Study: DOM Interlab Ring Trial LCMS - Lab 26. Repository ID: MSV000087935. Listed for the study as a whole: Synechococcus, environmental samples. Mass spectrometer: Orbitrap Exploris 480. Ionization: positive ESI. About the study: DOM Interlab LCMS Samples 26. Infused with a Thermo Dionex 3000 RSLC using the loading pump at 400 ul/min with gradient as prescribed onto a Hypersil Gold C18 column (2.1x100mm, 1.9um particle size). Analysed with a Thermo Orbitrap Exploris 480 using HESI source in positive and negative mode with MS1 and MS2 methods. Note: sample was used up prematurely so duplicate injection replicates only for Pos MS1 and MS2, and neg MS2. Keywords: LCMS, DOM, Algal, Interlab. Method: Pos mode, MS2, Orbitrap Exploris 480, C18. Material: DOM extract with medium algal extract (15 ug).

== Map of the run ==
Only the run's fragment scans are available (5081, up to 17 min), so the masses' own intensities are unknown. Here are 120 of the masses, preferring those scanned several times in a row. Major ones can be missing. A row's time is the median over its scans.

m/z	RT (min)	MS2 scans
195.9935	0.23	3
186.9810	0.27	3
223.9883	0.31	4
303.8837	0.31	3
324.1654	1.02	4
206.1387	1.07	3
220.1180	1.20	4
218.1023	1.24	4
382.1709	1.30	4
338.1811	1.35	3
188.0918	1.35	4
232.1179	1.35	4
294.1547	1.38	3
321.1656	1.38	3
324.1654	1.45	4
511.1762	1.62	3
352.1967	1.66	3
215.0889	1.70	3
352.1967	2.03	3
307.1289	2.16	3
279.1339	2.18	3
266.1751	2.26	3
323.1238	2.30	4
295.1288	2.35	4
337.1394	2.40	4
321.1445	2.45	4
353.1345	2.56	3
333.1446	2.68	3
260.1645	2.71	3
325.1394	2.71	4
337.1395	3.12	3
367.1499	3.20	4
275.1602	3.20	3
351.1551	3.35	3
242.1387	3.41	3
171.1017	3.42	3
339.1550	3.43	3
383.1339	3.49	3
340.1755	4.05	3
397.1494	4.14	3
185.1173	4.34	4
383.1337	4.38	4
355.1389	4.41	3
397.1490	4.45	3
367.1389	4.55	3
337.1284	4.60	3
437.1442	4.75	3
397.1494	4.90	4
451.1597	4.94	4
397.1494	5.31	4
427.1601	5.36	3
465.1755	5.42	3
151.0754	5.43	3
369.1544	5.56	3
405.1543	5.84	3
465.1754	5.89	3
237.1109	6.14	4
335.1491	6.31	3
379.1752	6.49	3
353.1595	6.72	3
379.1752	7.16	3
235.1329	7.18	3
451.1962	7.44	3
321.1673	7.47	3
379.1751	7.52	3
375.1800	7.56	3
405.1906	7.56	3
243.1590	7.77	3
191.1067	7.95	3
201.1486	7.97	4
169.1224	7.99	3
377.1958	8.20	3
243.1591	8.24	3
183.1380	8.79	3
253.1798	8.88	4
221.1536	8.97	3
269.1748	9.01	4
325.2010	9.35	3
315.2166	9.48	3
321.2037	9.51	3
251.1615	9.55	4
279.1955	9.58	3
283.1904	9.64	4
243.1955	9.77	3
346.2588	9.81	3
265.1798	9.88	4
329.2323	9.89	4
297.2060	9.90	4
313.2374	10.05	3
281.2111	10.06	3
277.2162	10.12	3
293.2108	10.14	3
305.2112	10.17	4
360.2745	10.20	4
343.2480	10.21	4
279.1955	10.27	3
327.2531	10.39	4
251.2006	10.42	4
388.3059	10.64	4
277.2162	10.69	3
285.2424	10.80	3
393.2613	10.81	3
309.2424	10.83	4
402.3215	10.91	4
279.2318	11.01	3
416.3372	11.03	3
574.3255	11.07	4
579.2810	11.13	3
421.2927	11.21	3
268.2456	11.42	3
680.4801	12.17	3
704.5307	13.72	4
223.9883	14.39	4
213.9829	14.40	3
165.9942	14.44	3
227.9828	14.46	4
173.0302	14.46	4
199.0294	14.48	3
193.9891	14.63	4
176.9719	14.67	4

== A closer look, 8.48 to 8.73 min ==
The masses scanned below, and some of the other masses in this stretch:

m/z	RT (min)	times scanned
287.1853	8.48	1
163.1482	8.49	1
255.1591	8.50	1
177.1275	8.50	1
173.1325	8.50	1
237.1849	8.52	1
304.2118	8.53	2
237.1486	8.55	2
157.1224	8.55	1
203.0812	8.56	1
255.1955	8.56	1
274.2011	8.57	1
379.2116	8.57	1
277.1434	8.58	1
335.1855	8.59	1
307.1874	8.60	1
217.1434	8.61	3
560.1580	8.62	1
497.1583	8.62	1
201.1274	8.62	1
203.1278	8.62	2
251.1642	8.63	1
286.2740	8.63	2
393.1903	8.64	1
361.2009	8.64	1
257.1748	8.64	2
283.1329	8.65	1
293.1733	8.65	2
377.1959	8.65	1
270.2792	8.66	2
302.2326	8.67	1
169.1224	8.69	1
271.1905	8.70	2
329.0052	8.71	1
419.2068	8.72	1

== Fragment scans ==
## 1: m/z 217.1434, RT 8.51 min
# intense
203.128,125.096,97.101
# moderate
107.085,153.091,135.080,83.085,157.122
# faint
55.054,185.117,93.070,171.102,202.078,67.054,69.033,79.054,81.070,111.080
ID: [M+H]+ of C11H20O4, probably Dimethyl azelate, COC(=O)CCCCCCCC(=O)OC. Likely class: Fatty Acyls.
Candidates for C11H20O4 [M+H]+, with the chance of each: Dimethyl azelate, COC(=O)CCCCCCCC(=O)OC 71%; 10-Methoxy-10-oxodecanoic acid, COC(=O)CCCCCCCCC(=O)O 4%; other 25%
Peak assignments: 203.128 C10H19O4+ (loss of CH2); 185.117 C10H17O3+ (loss of CH4O); 171.102 C9H15O3+ (loss of C2H6O); 157.122 C9H17O2+ (loss of C2H4O2); 153.091 C9H13O2+; 135.080 C9H11O+; 125.096 C8H13O+ (loss of C3H8O3); 107.085 C8H11+; 97.101 C7H13+; 93.070 C7H9+; 83.085 C6H11+; 67.054 C5H7+; 55.054 C4H7+

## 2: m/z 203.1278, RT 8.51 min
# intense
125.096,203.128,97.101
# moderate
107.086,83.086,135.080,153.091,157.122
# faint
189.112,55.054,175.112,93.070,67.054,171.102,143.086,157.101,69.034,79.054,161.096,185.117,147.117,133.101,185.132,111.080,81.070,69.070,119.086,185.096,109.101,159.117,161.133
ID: Ion formula C10H19O4+; adduct and structure open. Possibly formed in the source.
Peak assignments: 203.128 precursor; 189.112 C9H17O4+ (loss of CH2); 171.102 C9H15O3+ (loss of CH4O); 157.122 C9H17O2+ (loss of CH2O2); 153.091 C9H13O2+; 135.080 C9H11O+; 125.096 C8H13O+ (loss of C2H6O3); 107.086 C8H11+; 97.101 C7H13+; 93.070 C7H9+; 83.086 C6H11+; 67.054 C5H7+; 55.054 C4H7+

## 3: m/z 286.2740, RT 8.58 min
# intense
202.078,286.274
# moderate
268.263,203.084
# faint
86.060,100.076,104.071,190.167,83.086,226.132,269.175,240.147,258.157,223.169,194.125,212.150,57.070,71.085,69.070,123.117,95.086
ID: Ion C17H36NO2+, likely [M+H]+ of C17H35NO2; structure open.

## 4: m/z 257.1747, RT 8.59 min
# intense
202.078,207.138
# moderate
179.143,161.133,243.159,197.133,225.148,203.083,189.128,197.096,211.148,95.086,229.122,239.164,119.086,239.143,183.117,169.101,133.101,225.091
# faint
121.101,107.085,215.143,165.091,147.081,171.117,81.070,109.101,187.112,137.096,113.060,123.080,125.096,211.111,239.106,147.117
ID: Ion C14H25O4+, likely [M+H]+ of C14H24O4; structure open.
Peak assignments: 243.159 C13H23O4+ (loss of CH2); 239.164 C14H23O3+ (loss of H2O); 225.148 C13H21O3+ (loss of CH4O); 207.138 C13H19O2+; 189.128 C13H17O+; 187.112 C13H15O+; 179.143 C12H19O+ (loss of C2H6O3); 171.117 C13H15+; 169.101 C13H13+; 161.133 C12H17+; 147.117 C11H15+; 137.096 C9H13O+; 133.101 C10H13+; 125.096 C8H13O+; 123.080 C8H11O+; 121.101 C9H13+; 119.086 C9H11+; 113.060 C6H9O2+; 109.101 C8H13+; 107.085 C8H11+; 95.086 C7H11+; 81.070 C6H9+

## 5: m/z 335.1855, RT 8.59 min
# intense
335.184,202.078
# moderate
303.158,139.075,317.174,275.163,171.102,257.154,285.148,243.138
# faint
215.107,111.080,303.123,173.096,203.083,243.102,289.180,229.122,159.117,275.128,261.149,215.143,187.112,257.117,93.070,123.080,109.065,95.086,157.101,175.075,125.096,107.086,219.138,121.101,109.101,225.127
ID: Ion formula C19H27O5+; adduct and structure open.
Peak assignments: 335.184 precursor; 317.174 C19H25O4+ (loss of H2O); 303.158 C18H23O4+ (loss of CH4O); 289.180 C18H25O3+ (loss of CH2O2); 285.148 C18H21O3+; 275.128 C16H19O4+ (loss of C3H8O); 261.149 C16H21O3+ (loss of C3H6O2); 257.154 C17H21O2+ (loss of C2H6O3); 257.117 C16H17O3+; 243.138 C16H19O2+ (loss of C3H8O3); 229.122 C15H17O2+; 225.127 C16H17O+; 219.138 C14H19O2+; 215.143 C15H19O+; 215.107 C14H15O2+; 187.112 C13H15O+; 175.075 C11H11O2+; 173.096 C12H13O+; 171.102 C9H15O3+; 159.117 C12H15+; 157.101 C12H13+; 139.075 C8H11O2+; 125.096 C8H13O+; 123.080 C8H11O+; 121.101 C9H13+; 111.080 C7H11O+; 109.101 C8H13+; 109.065 C7H9O+; 107.086 C8H11+; 95.086 C7H11+; 93.070 C7H9+

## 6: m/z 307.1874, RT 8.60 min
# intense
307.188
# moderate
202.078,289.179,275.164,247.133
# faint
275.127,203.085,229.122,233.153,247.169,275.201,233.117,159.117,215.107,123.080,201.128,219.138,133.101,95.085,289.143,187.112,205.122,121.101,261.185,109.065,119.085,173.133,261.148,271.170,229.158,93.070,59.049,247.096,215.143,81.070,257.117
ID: Best ion formula, uncertain: C16H28NaO4+. This ion alone may not settle the call.

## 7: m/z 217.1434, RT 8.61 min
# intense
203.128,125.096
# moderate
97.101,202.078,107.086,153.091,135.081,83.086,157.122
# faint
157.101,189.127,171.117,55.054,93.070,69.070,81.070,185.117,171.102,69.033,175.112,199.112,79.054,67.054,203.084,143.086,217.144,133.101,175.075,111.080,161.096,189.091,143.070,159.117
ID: [M+H]+ of C11H20O4; best candidate, uncertain: Dimethyl azelate, COC(=O)CCCCCCCC(=O)OC.
Candidates for C11H20O4 [M+H]+, with the chance of each: Dimethyl azelate, COC(=O)CCCCCCCC(=O)OC 69%; 10-Methoxy-10-oxodecanoic acid, COC(=O)CCCCCCCCC(=O)O 4%; other 27%
Peak assignments: 217.144 precursor; 203.128 C10H19O4+ (loss of CH2); 157.122 C9H17O2+ (loss of C2H4O2); 153.091 C9H13O2+; 135.081 C9H11O+; 125.096 C8H13O+ (loss of C3H8O3); 107.086 C8H11+; 97.101 C7H13+; 93.070 C7H9+; 83.086 C6H11+; 81.070 C6H9+; 69.070 C5H9+; 55.054 C4H7+

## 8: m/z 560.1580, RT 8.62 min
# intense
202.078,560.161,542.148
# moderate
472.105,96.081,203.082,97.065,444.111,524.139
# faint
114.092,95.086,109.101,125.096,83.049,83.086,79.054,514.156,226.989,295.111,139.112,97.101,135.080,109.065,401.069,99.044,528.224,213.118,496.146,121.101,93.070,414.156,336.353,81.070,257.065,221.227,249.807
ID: Losses from the precursor: H2O to 542.148. By mass alone: 125.096 C8H13O+, 114.092 C6H12NO+, 109.101 C8H13+, 97.065 C6H9O+, 96.081 C6H10N+, 95.086 C7H11+, 83.086 C6H11+, 83.049 C5H7O+, 79.054 C6H7+. Ranked ion formulas (unconfirmed): C30H27ClN3O6+ 0.17.

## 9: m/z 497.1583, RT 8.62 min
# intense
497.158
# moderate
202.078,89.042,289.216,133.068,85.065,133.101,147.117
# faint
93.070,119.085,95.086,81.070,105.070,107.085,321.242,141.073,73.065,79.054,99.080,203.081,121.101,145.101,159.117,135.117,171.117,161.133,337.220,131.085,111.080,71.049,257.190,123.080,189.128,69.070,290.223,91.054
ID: By mass alone: 171.117 C13H15+, 161.133 C12H17+, 159.117 C12H15+, 147.117 C11H15+, 145.101 C11H13+, 135.117 C10H15+, 133.101 C10H13+, 131.085 C10H11+, 123.080 C8H11O+, 121.101 C9H13+, 119.085 C9H11+, 111.080 C7H11O+, 107.085 C8H11+, 105.070 C8H9+, 99.080 C6H11O+, 95.086 C7H11+, 93.070 C7H9+, 91.054 C7H7+, 85.065 C5H9O+, 81.070 C6H9+, 79.054 C6H7+, 73.065 C4H9O+, 71.049 C4H7O+, 69.070 C5H9+. Ranked ion formulas (unconfirmed): C22H29N2O9S+ 0.12.

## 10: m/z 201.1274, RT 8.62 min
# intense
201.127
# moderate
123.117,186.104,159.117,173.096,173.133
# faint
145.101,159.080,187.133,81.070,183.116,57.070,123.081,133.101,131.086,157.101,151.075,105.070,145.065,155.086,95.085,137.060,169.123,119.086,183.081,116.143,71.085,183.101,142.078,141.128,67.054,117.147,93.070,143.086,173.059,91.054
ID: Ion formula C14H17O+; adduct and structure open.
Peak assignments: 201.127 precursor; 186.104 C13H14O+•; 183.116 C14H15+ (loss of H2O); 173.133 C13H17+ (loss of CO); 173.096 C12H13O+ (loss of C2H4); 159.117 C12H15+ (loss of C2H2O); 159.080 C11H11O+ (loss of C3H6); 157.101 C12H13+ (loss of C2H4O); 155.086 C12H11+ (loss of C2H6O); 145.101 C11H13+ (loss of C3H4O); 145.065 C10H9O+ (loss of C4H8); 143.086 C11H11+ (loss of C3H6O); 142.078 C11H10+•; 133.101 C10H13+ (loss of C4H4O); 131.086 C10H11+ (loss of C4H6O); 123.081 C8H11O+ (loss of C6H6); 119.086 C9H11+ (loss of C5H6O); 105.070 C8H9+ (loss of C6H8O); 95.085 C7H11+; 93.070 C7H9+; 91.054 C7H7+; 81.070 C6H9+; 71.085 C5H11+; 67.054 C5H7+; 57.070 C4H9+

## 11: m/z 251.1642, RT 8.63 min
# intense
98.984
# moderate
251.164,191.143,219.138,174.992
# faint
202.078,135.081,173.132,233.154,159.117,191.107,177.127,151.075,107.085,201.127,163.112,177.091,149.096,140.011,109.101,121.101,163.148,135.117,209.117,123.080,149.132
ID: Ion C15H23O3+, likely [M+H]+ of C15H22O3; structure open. Some main peaks are unassigned, so the spectrum may be mixed.

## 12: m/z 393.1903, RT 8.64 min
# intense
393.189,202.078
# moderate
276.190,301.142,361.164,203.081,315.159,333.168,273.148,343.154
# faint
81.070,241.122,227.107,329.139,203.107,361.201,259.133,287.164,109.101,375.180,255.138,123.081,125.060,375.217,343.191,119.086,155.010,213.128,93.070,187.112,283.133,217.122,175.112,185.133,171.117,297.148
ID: Losses from the precursor: CH4O to 361.164, C2H4O2 to 333.168. Ranked ion formulas (unconfirmed): C21H29O7+ 0.78. The first would be C21H28O7 as [M+H]+. Assuming C21H29O7+: peaks explained: 375.180 C21H27O6+, 361.164 C20H25O6+, 343.154 C20H23O5+, 329.139 C19H21O5+, 315.159 C19H23O4+, 297.148 C19H21O3+, 287.164 C18H23O3+, 283.133 C18H19O3+, 273.148 C17H21O3+, 259.133 C16H19O3+, 255.138 C17H19O2+, 241.122 C16H17O2+, 227.107 C15H15O2+, 217.122 C14H17O2+, 213.128 C15H17O+, 203.107 C13H15O2+, 187.112 C13H15O+, 185.133 C14H17+, 175.112 C12H15O+, 171.117 C13H15+, 125.060 C7H9O2+, 123.081 C8H11O+, 119.086 C9H11+, 109.101 C8H13+, 93.070 C7H9+, 81.070 C6H9+.

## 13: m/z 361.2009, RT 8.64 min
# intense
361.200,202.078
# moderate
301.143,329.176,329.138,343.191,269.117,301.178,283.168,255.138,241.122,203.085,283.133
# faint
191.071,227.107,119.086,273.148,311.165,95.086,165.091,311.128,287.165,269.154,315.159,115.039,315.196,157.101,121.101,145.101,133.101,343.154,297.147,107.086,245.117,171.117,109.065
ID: Best ion formula, uncertain: C21H29O5+.
Peak assignments: 361.200 precursor; 343.191 C21H27O4+ (loss of H2O); 329.176 C20H25O4+ (loss of CH4O); 315.196 C20H27O3+ (loss of CH2O2); 315.159 C19H23O4+ (loss of C2H6O); 311.165 C20H23O3+; 301.143 C18H21O4+ (loss of C3H8O); 287.165 C18H23O3+ (loss of C3H6O2); 283.168 C19H23O2+ (loss of C2H6O3); 283.133 C18H19O3+; 273.148 C17H21O3+ (loss of C4H8O2); 269.154 C18H21O2+ (loss of C3H8O3); 255.138 C17H19O2+; 245.117 C15H17O3+; 241.122 C16H17O2+; 227.107 C15H15O2+; 191.071 C11H11O3+; 171.117 C13H15+; 165.091 C10H13O2+; 157.101 C12H13+; 145.101 C11H13+; 133.101 C10H13+; 121.101 C9H13+; 119.086 C9H11+; 115.039 C5H7O3+; 109.065 C7H9O+; 107.086 C8H11+; 95.086 C7H11+

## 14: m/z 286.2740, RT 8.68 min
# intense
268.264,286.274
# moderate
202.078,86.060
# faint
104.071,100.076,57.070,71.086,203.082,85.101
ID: Ion C17H36NO2+, likely [M+H]+ of C17H35NO2; structure open.
Peak assignments: 286.274 precursor; 268.264 C17H34NO+ (loss of H2O); 104.071 C4H10NO2+; 100.076 C5H10NO+; 86.060 C4H8NO+; 57.070 C4H9+

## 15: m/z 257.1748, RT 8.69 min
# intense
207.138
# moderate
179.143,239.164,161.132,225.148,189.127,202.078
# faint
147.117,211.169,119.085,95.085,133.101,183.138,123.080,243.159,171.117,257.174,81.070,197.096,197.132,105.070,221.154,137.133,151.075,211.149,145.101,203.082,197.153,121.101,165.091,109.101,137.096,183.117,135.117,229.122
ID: Ion C14H25O4+, likely [M+H]+ of C14H24O4; structure open.
Peak assignments: 257.174 precursor; 239.164 C14H23O3+ (loss of H2O); 225.148 C13H21O3+ (loss of CH4O); 211.169 C13H23O2+ (loss of CH2O2); 207.138 C13H19O2+; 189.127 C13H17O+; 179.143 C12H19O+ (loss of C2H6O3); 161.132 C12H17+; 147.117 C11H15+; 133.101 C10H13+; 119.085 C9H11+; 95.085 C7H11+

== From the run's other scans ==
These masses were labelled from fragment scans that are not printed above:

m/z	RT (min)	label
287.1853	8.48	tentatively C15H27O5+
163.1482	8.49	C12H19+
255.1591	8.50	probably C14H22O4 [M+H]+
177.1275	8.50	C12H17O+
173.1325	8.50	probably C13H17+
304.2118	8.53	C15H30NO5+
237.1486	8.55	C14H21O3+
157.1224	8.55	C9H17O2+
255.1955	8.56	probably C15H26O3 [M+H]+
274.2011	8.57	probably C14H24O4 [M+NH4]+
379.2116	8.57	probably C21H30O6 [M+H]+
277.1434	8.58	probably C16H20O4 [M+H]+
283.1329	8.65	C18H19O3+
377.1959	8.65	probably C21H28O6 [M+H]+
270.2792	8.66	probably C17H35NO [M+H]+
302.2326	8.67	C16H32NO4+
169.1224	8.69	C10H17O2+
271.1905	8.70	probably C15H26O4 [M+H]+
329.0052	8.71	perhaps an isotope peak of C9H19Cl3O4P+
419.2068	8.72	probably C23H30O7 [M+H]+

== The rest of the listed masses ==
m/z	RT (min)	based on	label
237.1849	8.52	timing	probably [M+H-H2O]+ of the molecule that gives 255.1955 (C15H26O3)
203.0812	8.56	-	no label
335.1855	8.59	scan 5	C19H27O5+
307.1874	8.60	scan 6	tentatively C16H28NaO4+
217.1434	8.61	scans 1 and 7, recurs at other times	likely Dimethyl azelate, C11H20O4 [M+H]+ (perhaps background, or a peak's tail)
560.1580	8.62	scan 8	no label
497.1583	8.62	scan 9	no label
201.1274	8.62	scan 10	C14H17O+
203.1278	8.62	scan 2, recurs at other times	C10H19O4+ (perhaps background, or a peak's tail)
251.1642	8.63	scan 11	probably C15H22O3 [M+H]+ (the spectrum may be mixed)
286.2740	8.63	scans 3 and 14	probably C17H35NO2 [M+H]+
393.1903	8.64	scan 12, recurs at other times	no label (perhaps background, or a peak's tail)
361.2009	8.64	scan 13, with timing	probably [M+H-H2O]+ of the molecule that gives 379.2116 (C21H30O6)
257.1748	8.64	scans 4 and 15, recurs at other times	probably C14H24O4 [M+H]+ (perhaps background, or a peak's tail)
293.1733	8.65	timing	probably [M+Na]+ of the molecule that gives 271.1905 (C15H26O4)

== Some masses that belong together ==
- At 8.56 min, 2 masses probably come from one molecule, C15H26O3: 255.1955 [M+H]+ and 237.1849 [M+H-H2O]+.
- At 8.57 min, 2 masses probably come from one molecule, C21H30O6: 379.2116 [M+H]+ and 361.2009 [M+H-H2O]+.
- At 8.70 min, 2 masses probably come from one molecule, C15H26O4: 271.1905 [M+H]+ and 293.1733 [M+Na]+.